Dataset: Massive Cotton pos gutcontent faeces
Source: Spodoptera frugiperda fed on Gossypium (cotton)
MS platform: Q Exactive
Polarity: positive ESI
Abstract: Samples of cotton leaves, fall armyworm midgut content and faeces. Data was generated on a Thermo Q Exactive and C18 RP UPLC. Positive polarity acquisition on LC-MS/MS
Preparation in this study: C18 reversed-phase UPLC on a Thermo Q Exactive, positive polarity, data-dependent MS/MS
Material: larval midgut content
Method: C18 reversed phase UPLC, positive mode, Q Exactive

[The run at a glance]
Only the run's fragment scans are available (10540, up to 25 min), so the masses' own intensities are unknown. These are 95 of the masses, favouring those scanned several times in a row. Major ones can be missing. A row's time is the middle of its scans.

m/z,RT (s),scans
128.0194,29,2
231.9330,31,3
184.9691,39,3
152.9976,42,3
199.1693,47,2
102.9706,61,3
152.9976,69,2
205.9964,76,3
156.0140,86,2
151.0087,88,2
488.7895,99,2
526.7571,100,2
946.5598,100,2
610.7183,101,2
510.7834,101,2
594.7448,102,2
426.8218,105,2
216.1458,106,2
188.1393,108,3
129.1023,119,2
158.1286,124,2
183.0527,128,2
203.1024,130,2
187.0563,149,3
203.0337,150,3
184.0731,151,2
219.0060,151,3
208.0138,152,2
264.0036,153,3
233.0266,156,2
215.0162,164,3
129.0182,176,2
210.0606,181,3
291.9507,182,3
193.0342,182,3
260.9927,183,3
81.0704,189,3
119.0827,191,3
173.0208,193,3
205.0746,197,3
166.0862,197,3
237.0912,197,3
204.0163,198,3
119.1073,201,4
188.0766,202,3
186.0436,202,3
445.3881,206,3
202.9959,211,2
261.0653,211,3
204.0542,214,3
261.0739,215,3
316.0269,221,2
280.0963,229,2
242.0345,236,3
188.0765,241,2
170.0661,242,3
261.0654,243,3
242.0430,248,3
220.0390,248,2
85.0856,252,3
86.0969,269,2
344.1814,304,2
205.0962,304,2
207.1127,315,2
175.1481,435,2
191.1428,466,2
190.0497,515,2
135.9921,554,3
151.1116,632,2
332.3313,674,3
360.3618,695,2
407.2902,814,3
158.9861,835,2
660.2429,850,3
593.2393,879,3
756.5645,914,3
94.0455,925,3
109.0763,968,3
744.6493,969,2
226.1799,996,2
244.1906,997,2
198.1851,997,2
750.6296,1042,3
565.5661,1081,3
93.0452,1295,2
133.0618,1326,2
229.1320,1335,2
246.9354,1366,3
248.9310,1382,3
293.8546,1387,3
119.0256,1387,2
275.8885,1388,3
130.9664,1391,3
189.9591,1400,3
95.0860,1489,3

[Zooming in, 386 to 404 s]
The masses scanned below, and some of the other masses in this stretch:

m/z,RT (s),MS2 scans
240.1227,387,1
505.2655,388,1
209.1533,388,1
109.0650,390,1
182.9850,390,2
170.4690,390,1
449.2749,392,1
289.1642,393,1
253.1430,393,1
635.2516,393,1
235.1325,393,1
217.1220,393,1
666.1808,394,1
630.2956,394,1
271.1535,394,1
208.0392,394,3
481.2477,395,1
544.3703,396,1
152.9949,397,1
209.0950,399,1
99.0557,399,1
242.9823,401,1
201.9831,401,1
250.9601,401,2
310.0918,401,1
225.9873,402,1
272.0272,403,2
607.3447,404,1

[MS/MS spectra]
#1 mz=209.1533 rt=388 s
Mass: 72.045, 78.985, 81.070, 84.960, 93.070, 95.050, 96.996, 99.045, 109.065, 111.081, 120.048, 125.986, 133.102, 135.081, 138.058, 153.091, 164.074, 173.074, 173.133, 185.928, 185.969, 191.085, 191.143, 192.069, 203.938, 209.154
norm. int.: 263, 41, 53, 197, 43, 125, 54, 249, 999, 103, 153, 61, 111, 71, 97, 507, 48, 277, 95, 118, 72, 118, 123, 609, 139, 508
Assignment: Ion C13H21O2+, likely [M+H]+ of C13H20O2; structure open.
Peaks:
209.154 precursor
191.143 C13H19O+ (H2O lost)
173.133 C13H17+ (2 H2O lost)
153.091 C9H13O2+ (C4H8 lost)
135.081 C9H11O+ (C4H10O lost)
133.102 C10H13+ (C3H8O2 lost)
111.081 C7H11O+ (C6H10O lost)
109.065 C7H9O+
99.045 C5H7O2+
95.050 C6H7O+
93.070 C7H9+
81.070 C6H9+

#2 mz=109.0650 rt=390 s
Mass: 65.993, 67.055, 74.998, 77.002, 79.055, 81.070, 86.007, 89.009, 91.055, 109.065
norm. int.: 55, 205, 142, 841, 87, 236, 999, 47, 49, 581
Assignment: Ion C7H9O+, likely [M+H]+ of C7H8O; structure open. Much of the strong signal is not assigned to this ion.

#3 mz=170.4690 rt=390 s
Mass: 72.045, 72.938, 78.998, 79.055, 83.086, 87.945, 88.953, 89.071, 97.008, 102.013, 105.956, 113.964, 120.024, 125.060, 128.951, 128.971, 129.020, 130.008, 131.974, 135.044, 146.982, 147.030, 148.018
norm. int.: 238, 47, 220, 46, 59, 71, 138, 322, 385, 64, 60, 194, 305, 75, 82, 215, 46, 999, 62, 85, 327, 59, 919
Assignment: No confident match or formula.

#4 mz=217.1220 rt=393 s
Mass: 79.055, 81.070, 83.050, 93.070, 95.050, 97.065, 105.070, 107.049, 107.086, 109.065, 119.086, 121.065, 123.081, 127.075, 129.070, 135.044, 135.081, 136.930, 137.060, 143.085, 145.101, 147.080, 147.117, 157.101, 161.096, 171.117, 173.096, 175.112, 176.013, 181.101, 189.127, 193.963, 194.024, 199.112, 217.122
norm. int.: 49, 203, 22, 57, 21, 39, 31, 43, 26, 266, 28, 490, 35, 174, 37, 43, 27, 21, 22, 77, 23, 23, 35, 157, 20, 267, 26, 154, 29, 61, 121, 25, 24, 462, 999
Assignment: Ion formula C14H17O2+; adduct and structure open.
Peaks:
217.122 precursor
199.112 C14H15O+ (H2O lost)
189.127 C13H17O+ (CO lost)
181.101 C14H13+ (2 H2O lost)
175.112 C12H15O+ (C2H2O lost)
173.096 C12H13O+ (C2H4O lost)
171.117 C13H15+ (CH2O2 lost)
161.096 C11H13O+ (C3H4O lost)
157.101 C12H13+ (C2H4O2 lost)
147.117 C11H15+ (C3H2O2 lost)
145.101 C11H13+ (C3H4O2 lost)
143.085 C11H11+ (C3H6O2 lost)
137.060 C8H9O2+ (C6H8 lost)
135.081 C9H11O+ (C5H6O lost)
135.044 C8H7O2+ (C6H10 lost)
129.070 C10H9+ (C4H8O2 lost)
127.075 C7H11O2+ (C7H6 lost)
123.081 C8H11O+ (C6H6O lost)
121.065 C8H9O+ (C6H8O lost)
119.086 C9H11+ (C5H6O2 lost)
109.065 C7H9O+
107.086 C8H11+
107.049 C7H7O+
105.070 C8H9+
97.065 C6H9O+
95.050 C6H7O+
93.070 C7H9+
83.050 C5H7O+
81.070 C6H9+
79.055 C6H7+

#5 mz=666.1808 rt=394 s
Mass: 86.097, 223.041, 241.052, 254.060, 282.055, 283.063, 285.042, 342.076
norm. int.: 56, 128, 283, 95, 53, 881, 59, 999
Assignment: Neutral losses: C12H20O10 to 342.076. Small ions: 86.097 C5H12N+.

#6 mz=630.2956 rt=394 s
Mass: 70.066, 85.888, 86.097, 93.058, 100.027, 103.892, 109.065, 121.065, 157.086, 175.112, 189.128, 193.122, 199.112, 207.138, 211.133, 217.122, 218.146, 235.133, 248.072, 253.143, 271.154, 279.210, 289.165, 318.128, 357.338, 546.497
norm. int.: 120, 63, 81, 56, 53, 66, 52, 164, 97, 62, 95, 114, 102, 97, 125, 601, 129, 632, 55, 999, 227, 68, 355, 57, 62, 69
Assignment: Ion C26H48NO16+, likely [M+NH4]+ of C26H44O16; structure open.
Peaks:
357.338 C22H45O3+
318.128 C24H16N+
289.165 C14H25O6+
253.143 C14H21O4+
248.072 C16H10NO2+
235.133 C14H19O3+
217.122 C14H17O2+
211.133 C12H19O3+
207.138 C13H19O2+
199.112 C14H15O+
189.128 C13H17O+
175.112 C12H15O+
157.086 C8H13O3+
121.065 C8H9O+
109.065 C7H9O+

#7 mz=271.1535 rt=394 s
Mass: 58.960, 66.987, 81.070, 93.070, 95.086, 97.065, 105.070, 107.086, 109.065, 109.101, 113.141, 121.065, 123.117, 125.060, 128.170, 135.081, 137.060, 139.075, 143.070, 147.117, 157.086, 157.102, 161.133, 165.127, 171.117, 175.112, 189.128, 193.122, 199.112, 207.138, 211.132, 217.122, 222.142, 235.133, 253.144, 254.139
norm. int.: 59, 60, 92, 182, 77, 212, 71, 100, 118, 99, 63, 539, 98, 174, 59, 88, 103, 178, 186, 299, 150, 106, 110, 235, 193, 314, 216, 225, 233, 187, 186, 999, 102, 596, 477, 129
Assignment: Ion formula C14H23O5+; adduct and structure open.
Peaks:
253.144 C14H21O4+ (H2O lost)
217.122 C14H17O2+ (3 H2O lost)
207.138 C13H19O2+ (CH2O2 + H2O lost)
199.112 C14H15O+
193.122 C12H17O2+ (C2H6O3 lost)
189.128 C13H17O+
175.112 C12H15O+
171.117 C13H15+
165.127 C11H17O+
161.133 C12H17+
157.102 C12H13+
157.086 C8H13O3+
147.117 C11H15+
143.070 C7H11O3+
139.075 C8H11O2+
137.060 C8H9O2+
135.081 C9H11O+
125.060 C7H9O2+
123.117 C9H15+
121.065 C8H9O+
109.101 C8H13+
109.065 C7H9O+
107.086 C8H11+
105.070 C8H9+
97.065 C6H9O+
95.086 C7H11+
93.070 C7H9+
81.070 C6H9+

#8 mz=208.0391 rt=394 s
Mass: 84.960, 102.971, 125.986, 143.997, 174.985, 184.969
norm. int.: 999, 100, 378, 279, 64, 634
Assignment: Probably not a sample metabolite as such: calcium adduct ion, CaC7H10N3O2+.

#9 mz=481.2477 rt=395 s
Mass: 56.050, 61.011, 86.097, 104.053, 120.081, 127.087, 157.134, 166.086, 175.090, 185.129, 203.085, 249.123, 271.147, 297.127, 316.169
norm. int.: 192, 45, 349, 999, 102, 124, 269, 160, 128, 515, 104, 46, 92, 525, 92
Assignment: Ion C23H37N4O5S+, likely [M+H]+ of C23H36N4O5S; structure open.
Candidates for C23H36N4O5S [M+H]+, with the chance of each:
0.09 CSCCC(NC(=O)C(C)NC(=O)C(N)CC(C)C)C(=O)NC(Cc1ccccc1)C(=O)O (in silico)
0.03 CCC(C)C(N)C(=O)NC(C)C(=O)NC(CCSC)C(=O)NC(Cc1ccccc1)C(=O)O (in silico)
0.88 something else
Peaks:
297.127 C14H21N2O3S+
249.123 C13H17N2O3+
203.085 C8H15N2O2S+
185.129 C9H17N2O2+
175.090 C7H15N2OS+
166.086 C9H12NO2+
157.134 C8H17N2O+
127.087 C6H11N2O+
120.081 C8H10N+
104.053 C4H10NS+
86.097 C5H12N+
61.011 C2H5S+
56.050 C3H6N+

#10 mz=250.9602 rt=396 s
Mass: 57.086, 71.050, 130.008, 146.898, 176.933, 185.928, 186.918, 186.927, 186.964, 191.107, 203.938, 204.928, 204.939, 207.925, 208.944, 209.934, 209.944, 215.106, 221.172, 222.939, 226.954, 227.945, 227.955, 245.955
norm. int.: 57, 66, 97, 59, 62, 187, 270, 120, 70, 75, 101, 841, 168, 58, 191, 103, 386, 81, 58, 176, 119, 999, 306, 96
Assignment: Reads as inorganic or metal-containing ion.

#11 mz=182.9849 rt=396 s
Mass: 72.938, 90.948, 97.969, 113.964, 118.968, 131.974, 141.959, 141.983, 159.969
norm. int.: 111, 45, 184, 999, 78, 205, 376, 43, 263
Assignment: Reads as inorganic or metal-containing ion.

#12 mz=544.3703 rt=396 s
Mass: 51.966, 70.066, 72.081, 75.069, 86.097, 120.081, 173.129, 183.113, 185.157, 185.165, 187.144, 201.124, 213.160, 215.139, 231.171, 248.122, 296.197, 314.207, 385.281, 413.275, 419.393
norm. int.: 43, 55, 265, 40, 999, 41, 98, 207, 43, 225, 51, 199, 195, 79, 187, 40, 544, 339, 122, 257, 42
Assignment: Ion C26H50N5O7+, likely [M+H]+ of C26H49N5O7; structure open.
Peaks:
385.281 C19H37N4O4+
314.207 C15H28N3O4+
296.197 C15H26N3O3+
231.171 C11H23N2O3+
215.139 C10H19N2O3+
213.160 C11H21N2O2+
201.124 C9H17N2O3+
187.144 C9H19N2O2+
185.165 C10H21N2O+
183.113 C9H15N2O2+
173.129 C8H17N2O2+
120.081 C8H10N+
86.097 C5H12N+
72.081 C4H10N+
70.066 C4H8N+

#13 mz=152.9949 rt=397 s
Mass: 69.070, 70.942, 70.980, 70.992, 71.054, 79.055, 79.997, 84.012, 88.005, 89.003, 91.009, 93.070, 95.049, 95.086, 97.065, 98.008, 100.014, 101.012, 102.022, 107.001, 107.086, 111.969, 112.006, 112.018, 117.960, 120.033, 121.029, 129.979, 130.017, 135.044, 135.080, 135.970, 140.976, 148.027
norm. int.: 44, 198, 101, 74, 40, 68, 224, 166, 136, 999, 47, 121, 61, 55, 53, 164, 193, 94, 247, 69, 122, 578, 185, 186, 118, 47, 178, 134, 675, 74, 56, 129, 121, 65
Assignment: No annotation.

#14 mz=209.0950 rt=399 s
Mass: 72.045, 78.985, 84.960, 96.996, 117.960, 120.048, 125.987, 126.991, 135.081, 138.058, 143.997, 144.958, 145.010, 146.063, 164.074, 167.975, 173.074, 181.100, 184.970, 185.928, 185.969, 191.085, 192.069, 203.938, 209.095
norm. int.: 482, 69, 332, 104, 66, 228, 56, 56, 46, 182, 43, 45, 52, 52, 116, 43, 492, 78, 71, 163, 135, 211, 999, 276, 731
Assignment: Ion formula probably C7H17N2O3S+. The call may need more than this one scan.
Peaks:
209.095 precursor
192.069 C7H14NO3S+ (NH3 lost)
191.085 C7H15N2O2S+ (H2O lost)
181.100 C6H17N2O2S+ (CO lost)
173.074 C7H13N2OS+ (2 H2O lost)
164.074 C6H14NO2S+ (CH3NO lost)
146.063 C6H12NOS+ (CH5NO2 lost)
138.058 C4H12NO2S+ (C3H5NO lost)
120.048 C4H10NOS+ (C3H7NO2 lost)
96.996 CH5O3S+
78.985 CH3O2S+
72.045 C3H6NO+

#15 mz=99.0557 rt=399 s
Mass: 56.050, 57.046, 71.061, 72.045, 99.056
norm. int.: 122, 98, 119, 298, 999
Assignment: Ion C4H7N2O+, likely [M+H]+ of C4H6N2O; structure open.
Peaks:
99.056 precursor
72.045 C3H6NO+ (HCN lost)
71.061 C3H7N2+ (CO lost)
57.046 C2H5N2+ (C2H2O lost)
56.050 C3H6N+ (HNCO lost)

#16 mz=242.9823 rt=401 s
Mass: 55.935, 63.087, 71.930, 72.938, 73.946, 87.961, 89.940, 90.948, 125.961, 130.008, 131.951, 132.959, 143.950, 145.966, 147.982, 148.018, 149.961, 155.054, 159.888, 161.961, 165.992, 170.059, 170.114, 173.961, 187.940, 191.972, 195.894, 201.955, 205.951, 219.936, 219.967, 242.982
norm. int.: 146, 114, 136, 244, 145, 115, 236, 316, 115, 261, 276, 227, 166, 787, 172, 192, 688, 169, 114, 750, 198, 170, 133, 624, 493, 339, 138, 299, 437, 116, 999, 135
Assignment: Reads as inorganic or metal-containing ion.

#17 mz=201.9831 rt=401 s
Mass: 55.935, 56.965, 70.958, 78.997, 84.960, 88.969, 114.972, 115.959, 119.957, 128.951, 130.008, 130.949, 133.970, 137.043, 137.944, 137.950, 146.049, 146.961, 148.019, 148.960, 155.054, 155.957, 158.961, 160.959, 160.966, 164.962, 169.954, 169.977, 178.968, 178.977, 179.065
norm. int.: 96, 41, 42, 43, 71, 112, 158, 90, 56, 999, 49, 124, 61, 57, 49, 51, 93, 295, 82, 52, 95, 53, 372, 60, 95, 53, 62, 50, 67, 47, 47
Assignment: Reads as inorganic or metal-containing ion.

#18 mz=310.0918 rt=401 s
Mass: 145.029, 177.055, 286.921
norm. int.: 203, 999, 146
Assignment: Ion formula C14H16NO7+; adduct and structure open.
Peaks:
177.055 C10H9O3+
145.029 C9H5O2+

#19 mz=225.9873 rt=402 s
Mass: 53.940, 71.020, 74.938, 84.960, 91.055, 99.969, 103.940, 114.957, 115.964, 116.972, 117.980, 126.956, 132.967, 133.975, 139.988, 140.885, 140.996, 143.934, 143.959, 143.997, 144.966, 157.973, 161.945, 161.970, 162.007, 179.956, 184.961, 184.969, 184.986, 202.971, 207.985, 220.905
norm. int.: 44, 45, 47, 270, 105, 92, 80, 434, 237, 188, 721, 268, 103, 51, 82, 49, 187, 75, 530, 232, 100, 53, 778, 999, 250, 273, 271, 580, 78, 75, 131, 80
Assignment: Reads as inorganic or metal-containing ion.

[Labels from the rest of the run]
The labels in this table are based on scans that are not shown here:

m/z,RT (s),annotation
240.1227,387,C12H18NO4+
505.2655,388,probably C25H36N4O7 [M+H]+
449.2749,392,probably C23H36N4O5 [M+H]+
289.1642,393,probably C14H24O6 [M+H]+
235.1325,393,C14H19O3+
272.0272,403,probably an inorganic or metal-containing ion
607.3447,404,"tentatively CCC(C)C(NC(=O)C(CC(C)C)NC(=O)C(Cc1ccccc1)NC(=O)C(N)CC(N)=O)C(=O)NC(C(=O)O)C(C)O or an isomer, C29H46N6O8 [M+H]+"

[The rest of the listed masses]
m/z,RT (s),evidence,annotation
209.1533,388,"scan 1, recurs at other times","probably C13H20O2 [M+H]+ (perhaps background, or a peak's tail)"
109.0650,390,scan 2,probably C7H8O [M+H]+ (the spectrum may be mixed)
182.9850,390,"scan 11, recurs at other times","probably an inorganic or metal-containing ion (perhaps background, or a peak's tail)"
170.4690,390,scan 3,unassigned
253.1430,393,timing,probably [M+H-2H2O]+ of the molecule that gives 289.1642 (C14H24O6)
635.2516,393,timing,probably [M+Na]+ of the molecule that gives 630.2956 (C26H44O16)
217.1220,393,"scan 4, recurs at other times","C14H17O2+ (perhaps background, or a peak's tail)"
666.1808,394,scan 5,unassigned
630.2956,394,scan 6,probably C26H44O16 [M+NH4]+
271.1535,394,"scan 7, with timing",probably [M+H-H2O]+ of the molecule that gives 289.1642 (C14H24O6)
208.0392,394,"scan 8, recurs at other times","probably a calcium adduct ion (perhaps background, or a peak's tail)"
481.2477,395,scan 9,probably C23H36N4O5S [M+H]+
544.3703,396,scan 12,probably C26H49N5O7 [M+H]+
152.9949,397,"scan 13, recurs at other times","unassigned (perhaps background, or a peak's tail)"
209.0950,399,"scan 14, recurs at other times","tentatively C7H17N2O3S+ (perhaps background, or a peak's tail)"
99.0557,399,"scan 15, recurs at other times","probably C4H6N2O [M+H]+ (perhaps background, or a peak's tail)"
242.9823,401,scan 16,probably an inorganic or metal-containing ion
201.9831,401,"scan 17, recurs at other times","probably an inorganic or metal-containing ion (perhaps background, or a peak's tail)"
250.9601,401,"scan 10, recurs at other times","probably an inorganic or metal-containing ion (perhaps background, or a peak's tail)"
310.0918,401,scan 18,C14H16NO7+
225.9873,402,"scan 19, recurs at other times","probably an inorganic or metal-containing ion (perhaps background, or a peak's tail)"

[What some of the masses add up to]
- At 393 s, 3 masses probably come from one molecule, C14H24O6: 289.1642 [M+H]+, 271.1535 [M+H-H2O]+ and 253.1430 [M+H-2H2O]+.
- At 394 s, 2 masses probably come from one molecule, C26H44O16: 630.2956 [M+NH4]+ and 635.2516 [M+Na]+.